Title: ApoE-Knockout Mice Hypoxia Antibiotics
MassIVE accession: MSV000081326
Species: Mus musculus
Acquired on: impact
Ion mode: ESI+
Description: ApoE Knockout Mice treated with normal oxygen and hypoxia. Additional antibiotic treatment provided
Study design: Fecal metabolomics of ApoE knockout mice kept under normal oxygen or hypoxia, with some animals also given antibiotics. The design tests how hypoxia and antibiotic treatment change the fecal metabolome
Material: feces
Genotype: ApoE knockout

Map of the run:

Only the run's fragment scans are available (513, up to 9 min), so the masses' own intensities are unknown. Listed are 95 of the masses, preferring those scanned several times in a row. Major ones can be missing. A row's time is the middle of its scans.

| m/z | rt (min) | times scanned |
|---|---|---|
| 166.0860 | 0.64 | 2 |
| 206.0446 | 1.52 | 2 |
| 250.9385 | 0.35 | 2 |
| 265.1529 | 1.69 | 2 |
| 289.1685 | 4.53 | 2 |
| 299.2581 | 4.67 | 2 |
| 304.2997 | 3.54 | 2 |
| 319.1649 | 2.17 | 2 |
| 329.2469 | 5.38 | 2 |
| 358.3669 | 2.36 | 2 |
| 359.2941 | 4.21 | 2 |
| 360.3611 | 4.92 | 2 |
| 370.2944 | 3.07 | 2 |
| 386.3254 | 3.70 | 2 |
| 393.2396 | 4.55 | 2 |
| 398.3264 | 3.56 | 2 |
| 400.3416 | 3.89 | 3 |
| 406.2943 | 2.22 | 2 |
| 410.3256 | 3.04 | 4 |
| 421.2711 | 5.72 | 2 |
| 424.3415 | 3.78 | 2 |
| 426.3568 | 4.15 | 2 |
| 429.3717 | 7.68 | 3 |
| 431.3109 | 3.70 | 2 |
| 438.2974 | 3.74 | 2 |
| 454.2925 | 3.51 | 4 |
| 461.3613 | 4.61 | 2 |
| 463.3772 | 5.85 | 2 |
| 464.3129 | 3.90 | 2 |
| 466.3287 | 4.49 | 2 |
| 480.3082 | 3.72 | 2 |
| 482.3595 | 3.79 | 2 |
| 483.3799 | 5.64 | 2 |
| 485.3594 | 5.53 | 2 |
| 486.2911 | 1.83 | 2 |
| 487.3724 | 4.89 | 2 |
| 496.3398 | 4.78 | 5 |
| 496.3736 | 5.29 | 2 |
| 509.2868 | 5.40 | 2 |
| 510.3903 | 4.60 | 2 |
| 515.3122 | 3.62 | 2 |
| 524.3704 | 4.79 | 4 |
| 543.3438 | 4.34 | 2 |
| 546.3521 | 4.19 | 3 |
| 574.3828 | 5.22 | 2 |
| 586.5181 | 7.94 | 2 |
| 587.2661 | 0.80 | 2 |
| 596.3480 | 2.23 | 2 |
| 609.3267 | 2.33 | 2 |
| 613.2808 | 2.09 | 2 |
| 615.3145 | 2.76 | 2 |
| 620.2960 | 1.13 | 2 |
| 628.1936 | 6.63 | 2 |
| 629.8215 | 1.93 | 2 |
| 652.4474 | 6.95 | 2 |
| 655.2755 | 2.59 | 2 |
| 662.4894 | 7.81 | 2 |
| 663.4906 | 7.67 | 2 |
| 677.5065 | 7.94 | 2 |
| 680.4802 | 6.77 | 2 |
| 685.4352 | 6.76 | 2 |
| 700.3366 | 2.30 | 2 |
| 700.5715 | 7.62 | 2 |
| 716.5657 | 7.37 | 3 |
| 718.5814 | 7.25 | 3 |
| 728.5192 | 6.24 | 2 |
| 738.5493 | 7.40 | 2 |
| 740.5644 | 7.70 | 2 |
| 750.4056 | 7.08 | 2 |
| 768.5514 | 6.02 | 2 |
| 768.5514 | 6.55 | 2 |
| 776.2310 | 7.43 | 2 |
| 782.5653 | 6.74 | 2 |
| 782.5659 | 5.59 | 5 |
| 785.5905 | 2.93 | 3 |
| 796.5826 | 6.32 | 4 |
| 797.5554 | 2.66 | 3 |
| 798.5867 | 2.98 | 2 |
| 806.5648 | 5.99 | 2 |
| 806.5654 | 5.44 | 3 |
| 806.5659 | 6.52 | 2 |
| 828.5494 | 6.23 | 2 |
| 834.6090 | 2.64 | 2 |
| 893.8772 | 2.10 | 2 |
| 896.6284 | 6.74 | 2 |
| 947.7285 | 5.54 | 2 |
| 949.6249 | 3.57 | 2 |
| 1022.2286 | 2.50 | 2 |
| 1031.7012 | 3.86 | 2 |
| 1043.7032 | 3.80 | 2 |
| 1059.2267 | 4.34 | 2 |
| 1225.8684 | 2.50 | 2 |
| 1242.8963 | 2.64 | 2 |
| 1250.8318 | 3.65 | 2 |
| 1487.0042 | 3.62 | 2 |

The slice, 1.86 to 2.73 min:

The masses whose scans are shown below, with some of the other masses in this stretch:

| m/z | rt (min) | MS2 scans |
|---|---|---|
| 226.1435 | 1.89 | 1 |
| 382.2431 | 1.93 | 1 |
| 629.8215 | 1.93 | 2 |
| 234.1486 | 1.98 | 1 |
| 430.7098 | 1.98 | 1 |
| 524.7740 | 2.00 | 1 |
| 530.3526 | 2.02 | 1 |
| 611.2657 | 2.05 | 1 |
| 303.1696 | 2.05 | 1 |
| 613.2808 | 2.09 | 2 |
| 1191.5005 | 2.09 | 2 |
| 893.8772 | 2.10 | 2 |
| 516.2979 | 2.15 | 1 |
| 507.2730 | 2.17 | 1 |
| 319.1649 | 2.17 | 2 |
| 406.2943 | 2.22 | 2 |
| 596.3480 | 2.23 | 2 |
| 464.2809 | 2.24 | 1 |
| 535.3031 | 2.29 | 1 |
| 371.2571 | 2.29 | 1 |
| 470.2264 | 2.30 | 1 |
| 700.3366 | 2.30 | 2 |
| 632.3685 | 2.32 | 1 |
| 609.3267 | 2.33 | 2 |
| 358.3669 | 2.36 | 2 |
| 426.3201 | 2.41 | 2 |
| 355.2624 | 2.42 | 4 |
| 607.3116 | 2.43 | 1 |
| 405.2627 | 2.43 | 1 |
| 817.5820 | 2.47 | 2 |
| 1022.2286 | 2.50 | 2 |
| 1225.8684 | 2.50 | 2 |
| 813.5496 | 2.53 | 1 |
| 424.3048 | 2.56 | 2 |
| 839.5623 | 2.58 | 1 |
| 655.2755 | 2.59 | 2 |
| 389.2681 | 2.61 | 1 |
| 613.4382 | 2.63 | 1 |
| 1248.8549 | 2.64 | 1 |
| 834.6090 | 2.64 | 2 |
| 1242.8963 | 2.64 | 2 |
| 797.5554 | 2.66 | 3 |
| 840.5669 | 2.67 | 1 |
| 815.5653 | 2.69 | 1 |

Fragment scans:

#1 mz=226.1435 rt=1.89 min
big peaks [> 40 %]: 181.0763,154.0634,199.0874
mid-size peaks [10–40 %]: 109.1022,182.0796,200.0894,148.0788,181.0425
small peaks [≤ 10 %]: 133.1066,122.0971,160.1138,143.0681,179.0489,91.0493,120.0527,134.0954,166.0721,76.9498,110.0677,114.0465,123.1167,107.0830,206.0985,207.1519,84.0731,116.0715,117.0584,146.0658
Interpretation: Tentative composition C12H20NO3+. Some main peaks are unassigned, so the spectrum may be mixed.

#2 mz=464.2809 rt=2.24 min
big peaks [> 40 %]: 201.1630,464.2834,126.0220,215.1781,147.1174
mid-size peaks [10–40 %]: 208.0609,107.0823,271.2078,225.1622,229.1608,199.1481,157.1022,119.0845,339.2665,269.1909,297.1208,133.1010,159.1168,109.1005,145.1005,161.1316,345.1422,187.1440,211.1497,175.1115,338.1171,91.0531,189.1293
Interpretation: Ion C26H42NO4S+, likely [M+H-2H2O]+ of C26H45NO6S; structure open. Class: Steroids and steroid derivatives. This scan alone may not settle the call.
Possible structures (probability):
0.12 CC(CCC(=O)NCCS(=O)(=O)O)C1CCC2C3CC=C4CC(O)CCC4(C)C3CCC12C as [M+H-H2O]+
0.06 Taurochenodeoxycholic acid, CC(CCC(=O)NCCS(=O)(=O)O)C1CCC2C3C(O)CC4CC(O)CCC4(C)C3CCC12C as [M+H-2H2O]+
0.04 Taurodeoxycholic acid, CC(CCC(=O)NCCS(=O)(=O)O)C1CCC2C3CCC4CC(O)CCC4(C)C3CC(O)C12C as [M+H-2H2O]+
0.78 none of these

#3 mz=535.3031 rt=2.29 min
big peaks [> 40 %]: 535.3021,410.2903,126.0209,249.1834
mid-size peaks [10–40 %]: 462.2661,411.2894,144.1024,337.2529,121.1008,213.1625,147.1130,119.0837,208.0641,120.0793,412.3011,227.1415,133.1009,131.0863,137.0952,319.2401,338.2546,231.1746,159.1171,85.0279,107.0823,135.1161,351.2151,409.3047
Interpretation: Fragment formulas: 410.2903 C20H44NO5S+, 249.1834 C16H25O2+, 126.0209 C2H8NO3S+. Ion C25H47N2O8S+, likely [M+H]+ of C25H46N2O8S; structure open.
Possible structures for C25H46N2O8S [M+H]+ (probability):
0.21 C[N+](C)(C)CC(CC(=O)[O-])OC(=O)CCCCCCCC=CCCCCCC(=O)NCCS(=O)(=O)O (in silico)
0.79 none of these

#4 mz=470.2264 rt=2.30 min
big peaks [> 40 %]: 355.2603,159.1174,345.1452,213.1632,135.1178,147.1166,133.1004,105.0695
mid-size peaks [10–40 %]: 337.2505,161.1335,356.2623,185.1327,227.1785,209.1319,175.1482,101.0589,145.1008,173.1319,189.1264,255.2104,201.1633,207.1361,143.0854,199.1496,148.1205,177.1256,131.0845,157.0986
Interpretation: Low-mass fragments fit 147.1166 C11H15+, 145.1008 C11H13+, 133.1004 C10H13+, 105.0695 C8H9+, 101.0589 C5H9O2+. No confident formula. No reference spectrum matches.

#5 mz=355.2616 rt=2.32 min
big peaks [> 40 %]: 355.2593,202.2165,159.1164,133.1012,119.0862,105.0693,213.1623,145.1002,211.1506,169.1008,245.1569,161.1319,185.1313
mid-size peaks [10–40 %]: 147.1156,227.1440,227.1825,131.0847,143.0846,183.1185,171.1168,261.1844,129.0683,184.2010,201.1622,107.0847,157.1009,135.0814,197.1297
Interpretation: Low-mass fragments fit 169.1008 C13H13+, 161.1319 C12H17+, 159.1164 C12H15+, 145.1002 C11H13+, 105.0693 C8H9+. No confident formula. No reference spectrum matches.

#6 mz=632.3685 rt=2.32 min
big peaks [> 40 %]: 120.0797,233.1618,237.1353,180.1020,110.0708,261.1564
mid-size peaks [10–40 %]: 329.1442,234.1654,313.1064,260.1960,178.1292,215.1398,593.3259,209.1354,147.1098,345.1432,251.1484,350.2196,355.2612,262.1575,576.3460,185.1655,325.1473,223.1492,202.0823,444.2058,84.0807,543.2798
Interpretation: Low-mass fragments fit 110.0708 C5H8N3+, 84.0807 C5H10N+. Often a marker: 110.0708 (histidine immonium); isomers are possible. No confident formula. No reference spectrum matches.

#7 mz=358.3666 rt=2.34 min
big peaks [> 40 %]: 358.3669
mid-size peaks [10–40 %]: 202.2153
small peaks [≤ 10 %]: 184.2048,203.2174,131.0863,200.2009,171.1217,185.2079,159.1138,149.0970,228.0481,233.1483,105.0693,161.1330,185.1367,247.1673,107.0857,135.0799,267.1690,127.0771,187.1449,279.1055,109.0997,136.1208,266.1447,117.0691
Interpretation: Ion C22H48NO2+, likely [M]+ of C22H48NO2; structure open. This scan alone may not settle the call.
Possible structures for C22H48NO2 [M]+ (probability):
0.17 C[N+](C)(CCCCCCCCCCO)CCCCCCCCCCO (in silico)
0.83 none of these

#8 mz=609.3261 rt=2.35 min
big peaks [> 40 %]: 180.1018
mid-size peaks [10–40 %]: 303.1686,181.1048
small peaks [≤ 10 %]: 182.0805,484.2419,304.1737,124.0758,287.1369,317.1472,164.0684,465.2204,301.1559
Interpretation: Peaks explained: 303.1686 C17H23N2O3+, 180.1018 C10H14NO2+. Ion C33H45N4O7+, likely [M+H]+ of C33H44N4O7; structure open. Class: Tetrapyrroles and derivatives.

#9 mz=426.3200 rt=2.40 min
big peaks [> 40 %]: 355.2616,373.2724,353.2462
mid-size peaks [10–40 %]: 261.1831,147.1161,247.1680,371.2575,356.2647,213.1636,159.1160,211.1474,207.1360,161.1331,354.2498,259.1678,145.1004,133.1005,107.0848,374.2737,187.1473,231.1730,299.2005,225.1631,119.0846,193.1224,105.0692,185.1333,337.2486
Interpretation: Fragments: 373.2724 C24H37O3+, 355.2616 C24H35O2+, 213.1636 C16H21+, 211.1474 C16H19+, 159.1160 C12H15+, 147.1161 C11H15+. Likely cholic acid, CC(CCC(=O)O)C1CCC2C3C(O)CC4CC(O)CCC4(C)C3CC(O)C12C or a close isomer (C24H40O5, [M+NH4]+).
Possible structures for C24H40O5 [M+NH4]+ (probability):
0.12 cholic acid, CC(CCC(=O)O)C1CCC2C3C(O)CC4CC(O)CCC4(C)C3CC(O)C12C
0.05 3alpha,11beta,12beta-Trihydroxy-5beta-cholan-24-oic Acid, CC(CCC(=O)O)C1CCC2C3CCC4CC(O)CCC4(C)C3C(O)C(O)C12C
0.05 1,3,12-Trihydroxycholan-24-oic acid, CC(CCC(=O)O)C1CCC2C3CCC4CC(O)CC(O)C4(C)C3CC(O)C12C
0.04 3a,4b,12a-Trihydroxy-5b-cholanoic acid, CC(CCC(=O)O)C1CCC2C3CCC4C(O)C(O)CCC4(C)C3CC(O)C12C
0.04 avicholic acid, CC(CCC(=O)O)C1C(O)CC2C3C(O)CC4CC(O)CCC4(C)C3CCC21C
0.70 none of these

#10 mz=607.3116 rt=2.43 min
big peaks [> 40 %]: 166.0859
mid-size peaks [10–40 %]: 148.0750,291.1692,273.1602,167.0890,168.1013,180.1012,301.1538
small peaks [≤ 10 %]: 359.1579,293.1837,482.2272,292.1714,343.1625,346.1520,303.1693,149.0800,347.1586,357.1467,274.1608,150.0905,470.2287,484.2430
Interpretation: Ion C33H43N4O7+, likely [M+H]+ of C33H42N4O7; structure open. Class: Tetrapyrroles and derivatives.

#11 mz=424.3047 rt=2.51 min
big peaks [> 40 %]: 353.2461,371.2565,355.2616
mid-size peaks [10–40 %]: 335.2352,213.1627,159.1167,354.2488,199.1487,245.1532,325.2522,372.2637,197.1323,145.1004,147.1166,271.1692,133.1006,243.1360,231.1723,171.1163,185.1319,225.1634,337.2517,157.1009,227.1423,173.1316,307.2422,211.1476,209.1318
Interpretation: Assigned product ions: 371.2565 C24H35O3+, 353.2461 C24H33O2+, 335.2352 C24H31O+, 213.1627 C16H21+. [M+NH4]+ of C24H38O5; best candidate, uncertain: 3-alpha-7-beta-12-keto, CC(CCC(=O)O)C1CCC2C3C(O)CC4CC(O)CCC4(C)C3CC(=O)C12C.
Possible structures for C24H38O5 [M+NH4]+ (probability):
0.54 3-alpha-7-beta-12-keto, CC(CCC(=O)O)C1CCC2C3C(O)CC4CC(O)CCC4(C)C3CC(=O)C12C
0.08 CC(CCC(=O)O)C1CCC2C3CCC4CC(O)CC(=O)C4(C)C3CC(O)C12C
0.05 CC(CCC(=O)O)C1CCC2C3CC(O)C4CC(O)CCC4(C)C3CC(=O)C12C
0.33 none of these

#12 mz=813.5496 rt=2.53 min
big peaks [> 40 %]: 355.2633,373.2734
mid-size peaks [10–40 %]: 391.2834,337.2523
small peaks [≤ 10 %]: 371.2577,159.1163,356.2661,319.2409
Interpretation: Appears at about the same time as scan 11, and the two masses fit one molecule, C24H38O5, as [M+NH4]+ there and [2M+H]+ here. The ion is then C48H77O10+.

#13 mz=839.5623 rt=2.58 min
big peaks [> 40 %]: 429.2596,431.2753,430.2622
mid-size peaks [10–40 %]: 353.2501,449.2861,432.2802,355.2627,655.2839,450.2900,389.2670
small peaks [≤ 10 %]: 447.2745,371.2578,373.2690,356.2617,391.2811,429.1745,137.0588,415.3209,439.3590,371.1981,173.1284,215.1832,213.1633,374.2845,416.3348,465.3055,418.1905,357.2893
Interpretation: Fragments: 449.2861 C24H42NaO6+, 431.2753 C24H40NaO5+, 429.2596 C24H38NaO5+. Tentative composition C48H80NaO10+.

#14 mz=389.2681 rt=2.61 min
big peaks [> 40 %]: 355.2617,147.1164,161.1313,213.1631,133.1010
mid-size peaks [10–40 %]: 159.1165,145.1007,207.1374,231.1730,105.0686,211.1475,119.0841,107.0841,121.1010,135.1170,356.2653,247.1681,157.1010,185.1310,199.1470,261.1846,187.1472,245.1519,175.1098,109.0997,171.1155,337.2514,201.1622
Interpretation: Appears at about the same time as scan 11, and together they fit one molecule, C24H38O5, as [M+NH4]+ there and [M+H-H2O]+ here. So this ion is probably C24H37O4+.

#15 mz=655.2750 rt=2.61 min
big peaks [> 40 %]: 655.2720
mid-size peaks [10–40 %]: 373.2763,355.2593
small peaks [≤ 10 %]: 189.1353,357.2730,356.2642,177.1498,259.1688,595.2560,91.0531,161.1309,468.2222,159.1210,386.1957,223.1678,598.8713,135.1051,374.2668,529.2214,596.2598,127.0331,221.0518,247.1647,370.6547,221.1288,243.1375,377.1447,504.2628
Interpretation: Fragment formulas: 386.1957 C22H28NO5+, 259.1688 C17H23O2+, 247.1647 C11H23N2O4+, 223.1678 C14H23O2+, 161.1309 C12H17+, 91.0531 C7H7+. Tentative composition C36H39N4O8+.

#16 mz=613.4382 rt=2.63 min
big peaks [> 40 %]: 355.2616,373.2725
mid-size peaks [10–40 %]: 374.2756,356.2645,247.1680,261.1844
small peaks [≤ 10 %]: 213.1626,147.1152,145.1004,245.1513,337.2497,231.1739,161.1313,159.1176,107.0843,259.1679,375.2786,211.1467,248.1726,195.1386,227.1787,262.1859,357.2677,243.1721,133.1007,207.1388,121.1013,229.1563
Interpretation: Low-mass fragments fit 161.1313 C12H17+, 145.1004 C11H13+. No confident formula. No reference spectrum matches.

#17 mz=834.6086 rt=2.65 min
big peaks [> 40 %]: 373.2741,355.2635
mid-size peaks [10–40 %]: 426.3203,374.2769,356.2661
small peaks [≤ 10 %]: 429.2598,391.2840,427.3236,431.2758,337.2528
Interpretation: Assigned ions: 426.3203 C24H44NO5+, 391.2840 C24H39O4+. Composition C48H84NO10+; not identified further.

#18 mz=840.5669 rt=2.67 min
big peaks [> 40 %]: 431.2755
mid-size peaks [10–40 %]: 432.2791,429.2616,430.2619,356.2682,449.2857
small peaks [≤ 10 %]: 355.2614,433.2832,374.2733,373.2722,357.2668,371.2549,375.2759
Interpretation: Composition C48H80NaO10+; not identified further. The selected precursor is its M+1 isotope peak.

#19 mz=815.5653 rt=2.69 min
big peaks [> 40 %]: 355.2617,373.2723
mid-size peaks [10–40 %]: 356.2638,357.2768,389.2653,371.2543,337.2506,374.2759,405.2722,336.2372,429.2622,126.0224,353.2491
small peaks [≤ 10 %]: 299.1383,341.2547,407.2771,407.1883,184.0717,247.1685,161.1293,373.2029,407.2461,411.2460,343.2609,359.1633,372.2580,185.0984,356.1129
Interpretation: Assigned ions: 373.2723 C24H37O3+, 357.2768 C24H37O2+, 355.2617 C24H35O2+, 337.2506 C24H33O+. Tentative composition C48H79O10+.

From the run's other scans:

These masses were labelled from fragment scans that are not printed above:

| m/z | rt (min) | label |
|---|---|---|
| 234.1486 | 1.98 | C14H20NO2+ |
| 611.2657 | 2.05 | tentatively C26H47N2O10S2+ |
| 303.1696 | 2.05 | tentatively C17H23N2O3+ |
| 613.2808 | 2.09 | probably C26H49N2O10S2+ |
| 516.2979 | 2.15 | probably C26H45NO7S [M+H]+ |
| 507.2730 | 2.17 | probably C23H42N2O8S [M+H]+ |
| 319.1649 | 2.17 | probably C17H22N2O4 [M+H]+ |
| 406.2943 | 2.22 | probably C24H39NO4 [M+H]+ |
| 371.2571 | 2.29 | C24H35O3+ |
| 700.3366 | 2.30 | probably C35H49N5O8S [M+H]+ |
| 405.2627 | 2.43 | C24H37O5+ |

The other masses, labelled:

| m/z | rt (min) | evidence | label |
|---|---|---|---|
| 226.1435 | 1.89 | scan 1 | tentatively C12H20NO3+ (the spectrum may be mixed) |
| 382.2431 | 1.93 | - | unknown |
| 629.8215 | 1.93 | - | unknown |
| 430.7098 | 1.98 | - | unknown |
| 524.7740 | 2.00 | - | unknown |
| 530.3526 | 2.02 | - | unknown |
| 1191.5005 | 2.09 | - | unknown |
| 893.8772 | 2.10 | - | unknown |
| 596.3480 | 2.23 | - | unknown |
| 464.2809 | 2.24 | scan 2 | probably C26H45NO6S [M+H-2H2O]+ |
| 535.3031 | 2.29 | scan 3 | probably C25H46N2O8S [M+H]+ |
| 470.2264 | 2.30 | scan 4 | unknown |
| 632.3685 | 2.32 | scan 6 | unknown |
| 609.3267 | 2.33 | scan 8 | probably C33H44N4O7 [M+H]+ |
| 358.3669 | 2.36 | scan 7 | probably C22H48NO2 [M]+ |
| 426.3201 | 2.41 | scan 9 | likely cholic acid or an isomer, C24H40O5 [M+NH4]+ |
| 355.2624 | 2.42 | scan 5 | unknown |
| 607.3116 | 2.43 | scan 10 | probably C33H42N4O7 [M+H]+ |
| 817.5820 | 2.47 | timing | probably [2M+H]+ of the molecule that gives 426.3201 (likely cholic acid or an isomer) |
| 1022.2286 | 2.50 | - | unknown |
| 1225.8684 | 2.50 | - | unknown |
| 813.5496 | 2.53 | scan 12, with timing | probably [2M+H]+ of the molecule that gives 424.3048 (tentatively 3-alpha-7-beta-12-keto) |
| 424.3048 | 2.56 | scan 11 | tentatively 3-alpha-7-beta-12-keto, C24H38O5 [M+NH4]+ |
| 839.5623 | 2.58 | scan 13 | tentatively C48H80NaO10+ |
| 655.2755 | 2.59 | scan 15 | tentatively C36H39N4O8+ |
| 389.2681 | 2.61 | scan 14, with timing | probably [M+H-H2O]+ of the molecule that gives 424.3048 (tentatively 3-alpha-7-beta-12-keto) |
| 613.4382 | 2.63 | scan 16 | unknown |
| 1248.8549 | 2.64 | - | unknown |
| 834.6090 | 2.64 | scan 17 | probably C48H84NO10+ |
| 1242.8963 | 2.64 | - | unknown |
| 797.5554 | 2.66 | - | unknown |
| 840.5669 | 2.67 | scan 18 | perhaps an isotope peak of C48H80NaO10+ |
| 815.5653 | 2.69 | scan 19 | tentatively C48H79O10+ |

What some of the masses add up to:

- At 2.41 min, 2 masses probably come from one molecule, likely cholic acid or an isomer (C24H40O5): 426.3201 [M+NH4]+ and 817.5820 [2M+H]+.
- At 2.56 min, 3 masses probably come from one molecule, tentatively 3-alpha-7-beta-12-keto (C24H38O5): 424.3048 [M+NH4]+, 389.2681 [M+H-H2O]+ and 813.5496 [2M+H]+.